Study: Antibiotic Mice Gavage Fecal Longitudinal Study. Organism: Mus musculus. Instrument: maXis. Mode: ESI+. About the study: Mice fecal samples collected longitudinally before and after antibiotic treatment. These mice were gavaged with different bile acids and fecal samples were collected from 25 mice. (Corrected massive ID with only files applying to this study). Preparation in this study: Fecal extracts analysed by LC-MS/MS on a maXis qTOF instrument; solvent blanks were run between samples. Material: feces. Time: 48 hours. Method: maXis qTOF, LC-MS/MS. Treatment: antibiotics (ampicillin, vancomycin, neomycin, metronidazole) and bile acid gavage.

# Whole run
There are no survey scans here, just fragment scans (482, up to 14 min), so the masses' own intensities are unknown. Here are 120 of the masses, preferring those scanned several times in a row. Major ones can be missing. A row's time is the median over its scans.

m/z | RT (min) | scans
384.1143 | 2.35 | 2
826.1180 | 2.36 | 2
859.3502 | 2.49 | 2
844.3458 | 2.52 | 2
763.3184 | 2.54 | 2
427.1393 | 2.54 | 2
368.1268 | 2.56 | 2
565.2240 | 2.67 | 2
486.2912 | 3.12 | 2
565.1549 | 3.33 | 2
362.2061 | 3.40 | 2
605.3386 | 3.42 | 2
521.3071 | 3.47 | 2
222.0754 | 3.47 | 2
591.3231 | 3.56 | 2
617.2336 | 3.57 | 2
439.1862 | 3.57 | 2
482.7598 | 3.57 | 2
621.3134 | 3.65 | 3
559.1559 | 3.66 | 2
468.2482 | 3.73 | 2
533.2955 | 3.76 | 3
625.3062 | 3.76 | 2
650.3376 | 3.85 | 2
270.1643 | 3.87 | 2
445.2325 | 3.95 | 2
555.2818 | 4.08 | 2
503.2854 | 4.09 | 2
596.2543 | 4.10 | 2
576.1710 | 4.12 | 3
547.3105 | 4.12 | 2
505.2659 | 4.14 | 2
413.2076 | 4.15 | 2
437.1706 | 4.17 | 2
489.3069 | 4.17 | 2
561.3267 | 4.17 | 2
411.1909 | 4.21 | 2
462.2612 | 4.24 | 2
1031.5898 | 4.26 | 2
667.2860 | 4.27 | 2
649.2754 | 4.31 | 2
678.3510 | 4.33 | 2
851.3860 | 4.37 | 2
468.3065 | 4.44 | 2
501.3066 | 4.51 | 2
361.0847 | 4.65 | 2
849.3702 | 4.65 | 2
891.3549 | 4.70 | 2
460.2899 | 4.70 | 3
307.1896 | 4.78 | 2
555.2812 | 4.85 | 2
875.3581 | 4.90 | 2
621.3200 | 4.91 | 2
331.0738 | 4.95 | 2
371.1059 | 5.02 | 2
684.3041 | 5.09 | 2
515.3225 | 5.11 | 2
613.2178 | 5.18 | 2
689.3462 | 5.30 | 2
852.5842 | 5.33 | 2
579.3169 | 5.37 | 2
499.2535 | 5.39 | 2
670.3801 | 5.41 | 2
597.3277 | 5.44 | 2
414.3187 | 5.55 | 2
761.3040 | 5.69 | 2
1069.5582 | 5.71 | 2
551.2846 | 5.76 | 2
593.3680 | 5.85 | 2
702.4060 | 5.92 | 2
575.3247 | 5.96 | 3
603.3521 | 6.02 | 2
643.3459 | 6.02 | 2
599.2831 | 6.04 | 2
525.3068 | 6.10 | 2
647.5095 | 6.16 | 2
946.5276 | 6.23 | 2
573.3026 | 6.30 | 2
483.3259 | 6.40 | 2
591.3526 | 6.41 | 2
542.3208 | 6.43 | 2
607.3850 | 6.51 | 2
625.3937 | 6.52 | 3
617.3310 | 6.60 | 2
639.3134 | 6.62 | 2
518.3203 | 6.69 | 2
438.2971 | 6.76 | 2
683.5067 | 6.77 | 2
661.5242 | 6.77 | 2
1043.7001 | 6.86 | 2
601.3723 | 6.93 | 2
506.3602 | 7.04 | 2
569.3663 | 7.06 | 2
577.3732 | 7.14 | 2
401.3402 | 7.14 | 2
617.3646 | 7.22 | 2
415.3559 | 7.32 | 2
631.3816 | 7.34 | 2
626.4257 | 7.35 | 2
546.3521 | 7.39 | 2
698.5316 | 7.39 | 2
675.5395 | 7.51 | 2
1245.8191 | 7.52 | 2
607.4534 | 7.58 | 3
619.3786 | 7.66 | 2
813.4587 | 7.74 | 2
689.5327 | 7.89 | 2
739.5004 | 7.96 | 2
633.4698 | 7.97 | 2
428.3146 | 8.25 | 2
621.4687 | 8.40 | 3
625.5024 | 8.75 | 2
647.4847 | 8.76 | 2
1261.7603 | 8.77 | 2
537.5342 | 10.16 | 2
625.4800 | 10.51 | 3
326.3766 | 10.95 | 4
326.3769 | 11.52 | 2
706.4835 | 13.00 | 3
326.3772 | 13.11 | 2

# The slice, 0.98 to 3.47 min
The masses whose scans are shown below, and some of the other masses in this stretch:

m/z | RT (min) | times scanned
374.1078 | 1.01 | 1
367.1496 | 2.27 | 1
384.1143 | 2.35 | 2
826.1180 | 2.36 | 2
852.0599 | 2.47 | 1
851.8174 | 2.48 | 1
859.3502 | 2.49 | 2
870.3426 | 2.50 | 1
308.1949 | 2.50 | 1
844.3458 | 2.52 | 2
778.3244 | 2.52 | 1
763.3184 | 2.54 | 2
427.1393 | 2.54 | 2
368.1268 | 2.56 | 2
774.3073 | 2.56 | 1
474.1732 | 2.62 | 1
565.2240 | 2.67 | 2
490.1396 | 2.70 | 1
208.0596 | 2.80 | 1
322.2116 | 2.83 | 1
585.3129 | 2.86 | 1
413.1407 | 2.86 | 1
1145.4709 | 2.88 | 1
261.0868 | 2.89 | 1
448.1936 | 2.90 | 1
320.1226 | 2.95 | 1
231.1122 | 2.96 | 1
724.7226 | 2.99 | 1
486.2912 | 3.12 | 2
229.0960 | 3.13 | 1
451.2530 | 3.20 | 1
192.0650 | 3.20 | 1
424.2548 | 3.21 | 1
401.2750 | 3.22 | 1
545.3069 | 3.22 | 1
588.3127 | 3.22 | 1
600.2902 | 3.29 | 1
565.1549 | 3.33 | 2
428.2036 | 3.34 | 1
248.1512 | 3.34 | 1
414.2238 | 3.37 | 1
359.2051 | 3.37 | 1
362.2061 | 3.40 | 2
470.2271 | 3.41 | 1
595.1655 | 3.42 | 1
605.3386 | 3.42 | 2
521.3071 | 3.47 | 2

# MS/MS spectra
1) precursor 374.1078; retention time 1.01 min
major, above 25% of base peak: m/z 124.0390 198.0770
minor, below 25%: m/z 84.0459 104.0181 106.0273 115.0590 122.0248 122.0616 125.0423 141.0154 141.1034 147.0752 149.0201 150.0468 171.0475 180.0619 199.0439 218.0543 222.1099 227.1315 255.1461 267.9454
Best ion formula, uncertain: C15H20NO10+. Estimated probability 0.58.
Peaks: 199.0439: C5H11O8+ | 124.0390: C6H6NO2+

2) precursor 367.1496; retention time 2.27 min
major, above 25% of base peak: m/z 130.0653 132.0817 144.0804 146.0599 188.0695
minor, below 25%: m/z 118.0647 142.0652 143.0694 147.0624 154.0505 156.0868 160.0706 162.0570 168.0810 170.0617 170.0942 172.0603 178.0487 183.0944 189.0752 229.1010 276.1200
[M+H]+ of C17H22N2O7; probably 1-beta-D-Glucopyranosyl-L-tryptophan, NC(Cc1cn(C2OC(CO)C(O)C(O)C2O)c2ccccc12)C(=O)O or a near isomer. Estimated probability 0.82. Likely class: Nucleoside and nucleotide analogues.
Chance of each structure for C17H22N2O7 [M+H]+: 33% 1-beta-D-Glucopyranosyl-L-tryptophan, NC(Cc1cn(C2OC(CO)C(O)C(O)C2O)c2ccccc12)C(=O)O | 25% Tryptophan 2-C-mannoside, NC(Cc1c(C2OC(CO)C(O)C(O)C2O)[nH]c2ccccc12)C(=O)O | 5% NC(Cc1c[nH]c2ccccc12)C(=O)OC1C(O)OC(CO)C(O)C1O | 3% O=C(O)C(Cc1c[nH]c2ccccc12)NC1OC(CO)C(O)C(O)C1O | 34% something else
Peaks: 188.0695: C11H10NO2+ | 178.0487: C9H8NO3+ | 172.0603: C7H10NO4+ | 168.0810: C12H10N+ | 154.0505: C7H8NO3+ | 146.0599: C9H8NO+ | 144.0804: C10H10N+ | 143.0694: C7H11O3+ | 142.0652: C10H8N+ | 130.0653: C9H8N+ | 118.0647: C8H8N+

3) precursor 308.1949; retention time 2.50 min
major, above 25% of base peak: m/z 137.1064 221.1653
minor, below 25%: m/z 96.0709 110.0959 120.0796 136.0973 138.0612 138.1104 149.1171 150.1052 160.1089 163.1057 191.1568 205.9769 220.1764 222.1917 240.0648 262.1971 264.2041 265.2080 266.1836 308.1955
C16H26N3O3+; most likely C16H25N3O3 as [M+H]+. No structure assigned. A better scan would help confirm this. Estimated probability 0.86.
Peaks: 308.1955: precursor | 221.1653: C13H21N2O+ | 149.1171: C7H17O3+ | 137.1064: C8H13N2+ | 136.0973: C5H14NO3+ | 110.0959: C7H12N+

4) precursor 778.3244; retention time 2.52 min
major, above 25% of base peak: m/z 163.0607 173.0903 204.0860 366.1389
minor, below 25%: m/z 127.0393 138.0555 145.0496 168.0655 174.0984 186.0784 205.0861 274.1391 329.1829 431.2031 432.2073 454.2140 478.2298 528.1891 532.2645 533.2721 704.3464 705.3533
Fragments with one fitting formula: 168.0655 C8H10NO3+, 145.0496 C6H9O4+, 127.0393 C6H7O3+.

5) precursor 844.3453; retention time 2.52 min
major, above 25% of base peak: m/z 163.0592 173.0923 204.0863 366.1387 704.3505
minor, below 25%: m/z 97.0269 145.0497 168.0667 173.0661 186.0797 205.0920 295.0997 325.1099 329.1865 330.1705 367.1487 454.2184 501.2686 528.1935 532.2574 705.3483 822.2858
Fragments with one fitting formula: 173.0923 C7H13N2O3+, 145.0497 C6H9O4+.

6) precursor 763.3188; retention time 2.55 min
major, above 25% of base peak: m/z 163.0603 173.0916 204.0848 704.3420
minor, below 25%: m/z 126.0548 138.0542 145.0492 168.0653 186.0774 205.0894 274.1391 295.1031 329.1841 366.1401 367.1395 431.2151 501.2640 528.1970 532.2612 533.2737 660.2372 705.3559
Fragments with one fitting formula: 173.0916 C7H13N2O3+, 168.0653 C8H10NO3+, 163.0603 C6H11O5+, 145.0492 C6H9O4+, 126.0548 C6H8NO2+.

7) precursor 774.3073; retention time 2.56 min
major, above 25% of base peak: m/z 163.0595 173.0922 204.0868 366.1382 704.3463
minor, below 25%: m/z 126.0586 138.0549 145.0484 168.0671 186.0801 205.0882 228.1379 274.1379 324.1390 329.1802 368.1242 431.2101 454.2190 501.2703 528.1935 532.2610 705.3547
Fragments with one fitting formula: 173.0922 C7H13N2O3+, 138.0549 C7H8NO2+.

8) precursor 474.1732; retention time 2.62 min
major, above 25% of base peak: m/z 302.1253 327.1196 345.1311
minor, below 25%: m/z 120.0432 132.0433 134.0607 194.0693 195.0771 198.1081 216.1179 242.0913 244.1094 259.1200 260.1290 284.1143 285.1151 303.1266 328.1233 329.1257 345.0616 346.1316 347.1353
[M+H]+ of C20H23N7O7, probably Folinic acid, Nc1nc(=O)c2c([nH]1)NCC(CNc1ccc(C(=O)NC(CCC(=O)O)C(=O)O)cc1)N2C=O. Estimated probability 0.74. Likely class: Carboxylic acids and derivatives.
Chance of each structure for C20H23N7O7 [M+H]+: 74% Folinic acid, Nc1nc(=O)c2c([nH]1)NCC(CNc1ccc(C(=O)NC(CCC(=O)O)C(=O)O)cc1)N2C=O | 5% CN1C(=O)c2nc(N)nc(=O)n2CC1CNc1ccc(C(=O)NC(CCC(=O)O)C(=O)O)cc1 | 3% 10-Formyltetrahydrofolate, Nc1nc2c(c(=O)[nH]1)NC(CN(C=O)c1ccc(C(=O)NC(CCC(=O)O)C(=O)O)cc1)CN2 | 18% something else
Peaks: 345.1311: C15H17N6O4+ | 327.1196: C15H15N6O3+ (*C(=O)c1ccc(NCC2CNc3[nH]c(N)nc(=O)c3N2C=O)cc1) | 302.1253: C14H16N5O3+ | 284.1143: C14H14N5O2+ | 259.1200: C15H17NO3+• | 242.0913: C13H12N3O2+ | 134.0607: C8H8NO+ | 132.0433: C8H6NO+

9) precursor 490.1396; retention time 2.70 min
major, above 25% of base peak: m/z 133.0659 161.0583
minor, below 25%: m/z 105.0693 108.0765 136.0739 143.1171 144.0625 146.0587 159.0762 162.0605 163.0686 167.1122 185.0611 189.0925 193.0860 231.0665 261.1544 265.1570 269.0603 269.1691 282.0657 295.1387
Fragments with one fitting formula: 159.0762 C6H11N2O3+, 105.0693 C8H9+.

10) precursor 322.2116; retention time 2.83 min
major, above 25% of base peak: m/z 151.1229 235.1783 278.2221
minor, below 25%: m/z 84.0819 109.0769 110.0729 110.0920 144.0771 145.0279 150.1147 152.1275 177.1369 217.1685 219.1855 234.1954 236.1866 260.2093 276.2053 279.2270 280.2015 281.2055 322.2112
Neutral losses: C2H2O to 280.2015, CO2 to 278.2221, CH2O2 to 276.2053. Fragments with one fitting formula: 151.1229 C9H15N2+.

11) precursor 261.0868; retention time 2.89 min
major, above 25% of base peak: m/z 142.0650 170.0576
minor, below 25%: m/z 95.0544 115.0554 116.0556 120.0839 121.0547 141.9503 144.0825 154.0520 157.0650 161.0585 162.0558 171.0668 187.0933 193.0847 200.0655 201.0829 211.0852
Best ion formula, uncertain: C13H13N2O4+. Estimated probability 0.65.
Chance of each structure for C13H12N2O4 [M+H]+: 11% O=C(O)C1Cc2c([nH]c3ccccc23)C(C(=O)O)N1 | 4% ethyl 3-(1H-indol-3-yl)-2-nitroprop-2-enoate, CCOC(=O)C(=Cc1c[nH]c2ccccc12)[N+](=O)[O-] | 85% something else
Peaks: 171.0668: C11H9NO+• | 170.0576: C8H10O4+• | 157.0650: C11H9O+ | 142.0650: C10H8N+

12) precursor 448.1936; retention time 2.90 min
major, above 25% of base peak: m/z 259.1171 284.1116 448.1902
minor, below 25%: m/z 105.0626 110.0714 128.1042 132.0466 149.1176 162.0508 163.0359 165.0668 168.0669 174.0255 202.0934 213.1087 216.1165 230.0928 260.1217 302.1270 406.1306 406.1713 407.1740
[M+H]+ of C19H25N7O6; best candidate, uncertain: NC1=NC2NCC(CNc3ccc(C(=O)NC(CCC(=O)O)C(=O)O)cc3)NC2C(=O)N1. Estimated probability 0.52. Likely class: Carboxylic acids and derivatives. A better scan would help confirm this.
Chance of each structure for C19H25N7O6 [M+H]+: 52% NC1=NC2NCC(CNc3ccc(C(=O)NC(CCC(=O)O)C(=O)O)cc3)NC2C(=O)N1 | 48% something else
Peaks: 448.1902: precursor | 406.1713: C18H24N5O6+ | 302.1270: C17H14N6+• | 284.1116: C13H18NO6+ | 259.1171: C12H19O6+ | 230.0928: C12H12N3O2+ | 202.0934: C6H12N5O3+ | 162.0508: C4H8N3O4+ | 149.1176: C7H17O3+ | 110.0714: C5H8N3+

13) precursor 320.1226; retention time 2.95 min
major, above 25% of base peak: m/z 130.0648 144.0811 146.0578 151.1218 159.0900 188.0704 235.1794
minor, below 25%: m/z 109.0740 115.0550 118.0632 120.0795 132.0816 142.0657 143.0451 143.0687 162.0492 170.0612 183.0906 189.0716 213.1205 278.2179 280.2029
Best ion formula, uncertain: C15H18N3O5+. Estimated probability 0.58.
Peaks: 188.0704: C11H10NO2+ | 183.0906: C12H11N2+ | 144.0811: C10H10N+ | 143.0451: C5H7N2O3+ | 142.0657: C10H8N+ | 130.0648: C9H8N+ | 115.0550: C9H7+

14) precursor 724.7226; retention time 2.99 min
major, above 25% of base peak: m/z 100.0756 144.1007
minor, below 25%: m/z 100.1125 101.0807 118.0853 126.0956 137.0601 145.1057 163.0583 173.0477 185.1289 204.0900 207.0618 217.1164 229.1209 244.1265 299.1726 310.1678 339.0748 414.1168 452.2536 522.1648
Fragments with one fitting formula: 100.1125 C6H14N+, 100.0756 C5H10NO+.

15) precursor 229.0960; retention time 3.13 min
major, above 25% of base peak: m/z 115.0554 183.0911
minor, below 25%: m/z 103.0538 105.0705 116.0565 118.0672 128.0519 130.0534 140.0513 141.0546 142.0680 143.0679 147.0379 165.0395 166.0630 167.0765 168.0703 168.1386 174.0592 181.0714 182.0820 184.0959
[M+H]+ of C13H12N2O2; best candidate, uncertain: CC1=NC(C(=O)O)Cc2c1[nH]c1ccccc21. A better scan would help confirm this. Estimated probability 0.66.
Chance of each structure for C13H12N2O2 [M+H]+: 66% CC1=NC(C(=O)O)Cc2c1[nH]c1ccccc21 | 34% something else
Peaks: 183.0911: C12H11N2+ | 105.0705: C8H9+ | 103.0538: C8H7+

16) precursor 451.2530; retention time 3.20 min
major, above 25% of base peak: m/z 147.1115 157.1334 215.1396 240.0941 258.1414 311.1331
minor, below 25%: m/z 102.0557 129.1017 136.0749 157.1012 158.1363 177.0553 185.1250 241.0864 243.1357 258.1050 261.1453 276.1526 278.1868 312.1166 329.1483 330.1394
Fragments with one fitting formula: 157.1334 C8H17N2O+, 157.1012 C12H13+, 129.1017 C6H13N2O+.

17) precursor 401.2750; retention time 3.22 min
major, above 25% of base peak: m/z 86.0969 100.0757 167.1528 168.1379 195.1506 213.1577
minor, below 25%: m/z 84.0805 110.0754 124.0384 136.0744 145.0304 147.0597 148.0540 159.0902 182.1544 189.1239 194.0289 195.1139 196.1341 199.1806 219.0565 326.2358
Fragments with one fitting formula: 168.1379 C10H18NO+, 100.0757 C5H10NO+, 86.0969 C5H12N+, 84.0805 C5H10N+.

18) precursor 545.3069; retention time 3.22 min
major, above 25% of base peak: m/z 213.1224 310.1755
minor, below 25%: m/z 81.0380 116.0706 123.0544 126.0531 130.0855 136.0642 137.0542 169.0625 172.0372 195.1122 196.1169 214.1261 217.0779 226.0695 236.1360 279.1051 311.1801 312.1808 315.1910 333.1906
C27H41N6O6+; most likely C27H40N6O6 as [M+H]+. No structure assigned. Estimated probability 0.76.
Peaks: 333.1906: C17H25N4O3+ | 310.1755: C15H24N3O4+ | 213.1224: C10H17N2O3+ | 195.1122: C10H15N2O2+ | 130.0855: C6H12NO2+ | 123.0544: C6H7N2O+ | 116.0706: C5H10NO2+

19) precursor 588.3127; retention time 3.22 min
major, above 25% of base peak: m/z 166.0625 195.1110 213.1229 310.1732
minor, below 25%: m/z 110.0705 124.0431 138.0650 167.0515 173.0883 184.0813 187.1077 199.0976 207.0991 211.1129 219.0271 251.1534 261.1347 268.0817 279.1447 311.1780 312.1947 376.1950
Best ion formula, uncertain: C28H42N7O7+. Estimated probability 0.53.
Peaks: 376.1950: C15H28N4O7+• | 312.1947: C20H26NO2+ | 279.1447: C13H19N4O3+ | 261.1347: C13H17N4O2+ | 251.1534: C17H19N2+ | 213.1229: C10H17N2O3+ | 207.0991: C8H11N6O+ | 199.0976: C11H11N4+ | 195.1110: C8H13N5O+• | 187.1077: C8H15N2O3+ | 184.0813: C5H14NO6+ | 166.0625: C9H10O3+• | 110.0705: C5H8N3+

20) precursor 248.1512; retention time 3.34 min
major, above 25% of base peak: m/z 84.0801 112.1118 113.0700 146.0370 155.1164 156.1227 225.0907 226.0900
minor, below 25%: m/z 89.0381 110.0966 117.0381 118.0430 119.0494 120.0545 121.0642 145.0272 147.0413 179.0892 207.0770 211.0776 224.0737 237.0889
Fragments with one fitting formula: 112.1118 C7H14N+, 110.0966 C7H12N+, 84.0801 C5H10N+.

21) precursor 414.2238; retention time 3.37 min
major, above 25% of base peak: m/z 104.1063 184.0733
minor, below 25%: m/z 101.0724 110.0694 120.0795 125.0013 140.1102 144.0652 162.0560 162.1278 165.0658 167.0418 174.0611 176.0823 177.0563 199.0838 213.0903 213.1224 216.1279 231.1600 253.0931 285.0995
Tentatively the lipid LPC 9:0;O (C17H36NO8P, [M+H]+). Estimated probability 0.74.
Peaks: 213.0903: C14H13O2+ | 184.0733: C5H15NO4P+ | 162.1278: C11H16N+ | 144.0652: C6H10NO3+ | 104.1063: C5H14NO+

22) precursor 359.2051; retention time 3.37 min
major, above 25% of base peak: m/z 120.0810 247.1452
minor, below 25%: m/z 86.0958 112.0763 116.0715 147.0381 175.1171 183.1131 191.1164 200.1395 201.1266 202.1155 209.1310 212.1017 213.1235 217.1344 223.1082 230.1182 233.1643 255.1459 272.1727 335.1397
Fragments with one fitting formula: 120.0810 C8H10N+, 86.0958 C5H12N+.

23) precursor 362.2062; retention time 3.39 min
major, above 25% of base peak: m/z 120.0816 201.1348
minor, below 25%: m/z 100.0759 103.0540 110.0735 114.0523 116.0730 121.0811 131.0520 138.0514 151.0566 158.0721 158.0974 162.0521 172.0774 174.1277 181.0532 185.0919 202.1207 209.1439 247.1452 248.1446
C19H28N3O4+; most likely C19H27N3O4 as [M+H]+. No structure assigned. A better scan would help confirm this. Estimated probability 0.70.
Chance of each structure for C19H27N3O4 [M+H]+: 19% Phe-Val-Pro, CC(C)C(NC(=O)C(N)Cc1ccccc1)C(=O)N1CCCC1C(=O)O | 10% Val-Phe-Pro, CC(C)C(N)C(=O)NC(Cc1ccccc1)C(=O)N1CCCC1C(=O)O | 71% something else
Peaks: 120.0816: C8H10N+ | 103.0540: C8H7+ | 100.0759: C5H10NO+

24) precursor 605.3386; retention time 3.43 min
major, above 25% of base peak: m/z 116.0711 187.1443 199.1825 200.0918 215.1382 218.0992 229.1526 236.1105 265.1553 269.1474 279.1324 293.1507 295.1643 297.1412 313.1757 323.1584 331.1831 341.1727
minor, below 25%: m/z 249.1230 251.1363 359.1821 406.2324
C27H49N4O11+; most likely C27H48N4O11 as [M+H]+. No structure assigned. Estimated probability 0.89. Likely class: Carboxylic acids and derivatives.
Peaks: 359.1821: C16H27N2O7+ | 331.1831: C10H27N4O8+ | 313.1757: C15H25N2O5+ | 295.1643: C15H23N2O4+ | 265.1553: C14H21N2O3+ | 249.1230: C13H17N2O3+ | 215.1382: C10H19N2O3+ | 200.0918: C9H14NO4+ | 187.1443: C9H19N2O2+ | 116.0711: C5H10NO2+

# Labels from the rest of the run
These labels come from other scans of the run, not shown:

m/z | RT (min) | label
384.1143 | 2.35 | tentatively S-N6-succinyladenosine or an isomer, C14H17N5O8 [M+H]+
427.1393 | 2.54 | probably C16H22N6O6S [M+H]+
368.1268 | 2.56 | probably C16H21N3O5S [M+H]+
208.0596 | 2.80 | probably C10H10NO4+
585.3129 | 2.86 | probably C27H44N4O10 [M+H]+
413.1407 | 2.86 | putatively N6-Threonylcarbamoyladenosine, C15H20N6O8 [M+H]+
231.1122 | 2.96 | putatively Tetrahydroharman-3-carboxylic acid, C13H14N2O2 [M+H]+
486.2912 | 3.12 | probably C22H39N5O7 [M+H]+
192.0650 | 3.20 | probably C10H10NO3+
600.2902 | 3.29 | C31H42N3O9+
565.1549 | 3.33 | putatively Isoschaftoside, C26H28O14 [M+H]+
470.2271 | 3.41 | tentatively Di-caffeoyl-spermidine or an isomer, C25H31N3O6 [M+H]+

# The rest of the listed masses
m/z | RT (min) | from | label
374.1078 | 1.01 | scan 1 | tentatively C15H20NO10+
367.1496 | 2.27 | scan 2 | likely 1-beta-D-Glucopyranosyl-L-tryptophan or an isomer, C17H22N2O7 [M+H]+
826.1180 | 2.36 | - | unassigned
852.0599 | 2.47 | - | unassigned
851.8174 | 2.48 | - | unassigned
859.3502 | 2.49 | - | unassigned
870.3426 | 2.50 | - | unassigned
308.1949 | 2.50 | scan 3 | probably C16H25N3O3 [M+H]+
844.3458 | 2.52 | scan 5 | unassigned
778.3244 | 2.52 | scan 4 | unassigned
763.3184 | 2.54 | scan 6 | unassigned
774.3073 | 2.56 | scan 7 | unassigned
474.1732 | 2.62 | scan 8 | likely Folinic acid, C20H23N7O7 [M+H]+
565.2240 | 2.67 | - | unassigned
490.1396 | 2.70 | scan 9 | unassigned
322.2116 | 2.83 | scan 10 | unassigned
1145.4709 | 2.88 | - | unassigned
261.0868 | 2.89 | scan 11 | tentatively C13H13N2O4+
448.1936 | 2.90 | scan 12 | tentatively NC1=NC2NCC(CNc3ccc(C(=O)NC(CCC(=O)O)C(=O)O)cc3)NC2C(=O)N1, C19H25N7O6 [M+H]+
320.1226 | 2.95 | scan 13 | tentatively C15H18N3O5+
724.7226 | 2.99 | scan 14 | unassigned
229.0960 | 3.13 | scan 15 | tentatively CC1=NC(C(=O)O)Cc2c1[nH]c1ccccc21, C13H12N2O2 [M+H]+
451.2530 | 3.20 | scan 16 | unassigned
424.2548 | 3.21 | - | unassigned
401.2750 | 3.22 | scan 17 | unassigned
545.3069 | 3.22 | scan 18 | probably C27H40N6O6 [M+H]+
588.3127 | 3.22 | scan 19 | tentatively C28H42N7O7+
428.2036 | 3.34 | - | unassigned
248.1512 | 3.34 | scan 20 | unassigned
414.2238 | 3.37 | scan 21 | tentatively LPC 9:0;O, C17H36NO8P [M+H]+
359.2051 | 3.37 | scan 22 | unassigned
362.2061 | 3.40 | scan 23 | probably C19H27N3O4 [M+H]+
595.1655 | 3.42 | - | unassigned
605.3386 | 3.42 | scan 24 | probably C27H48N4O11 [M+H]+
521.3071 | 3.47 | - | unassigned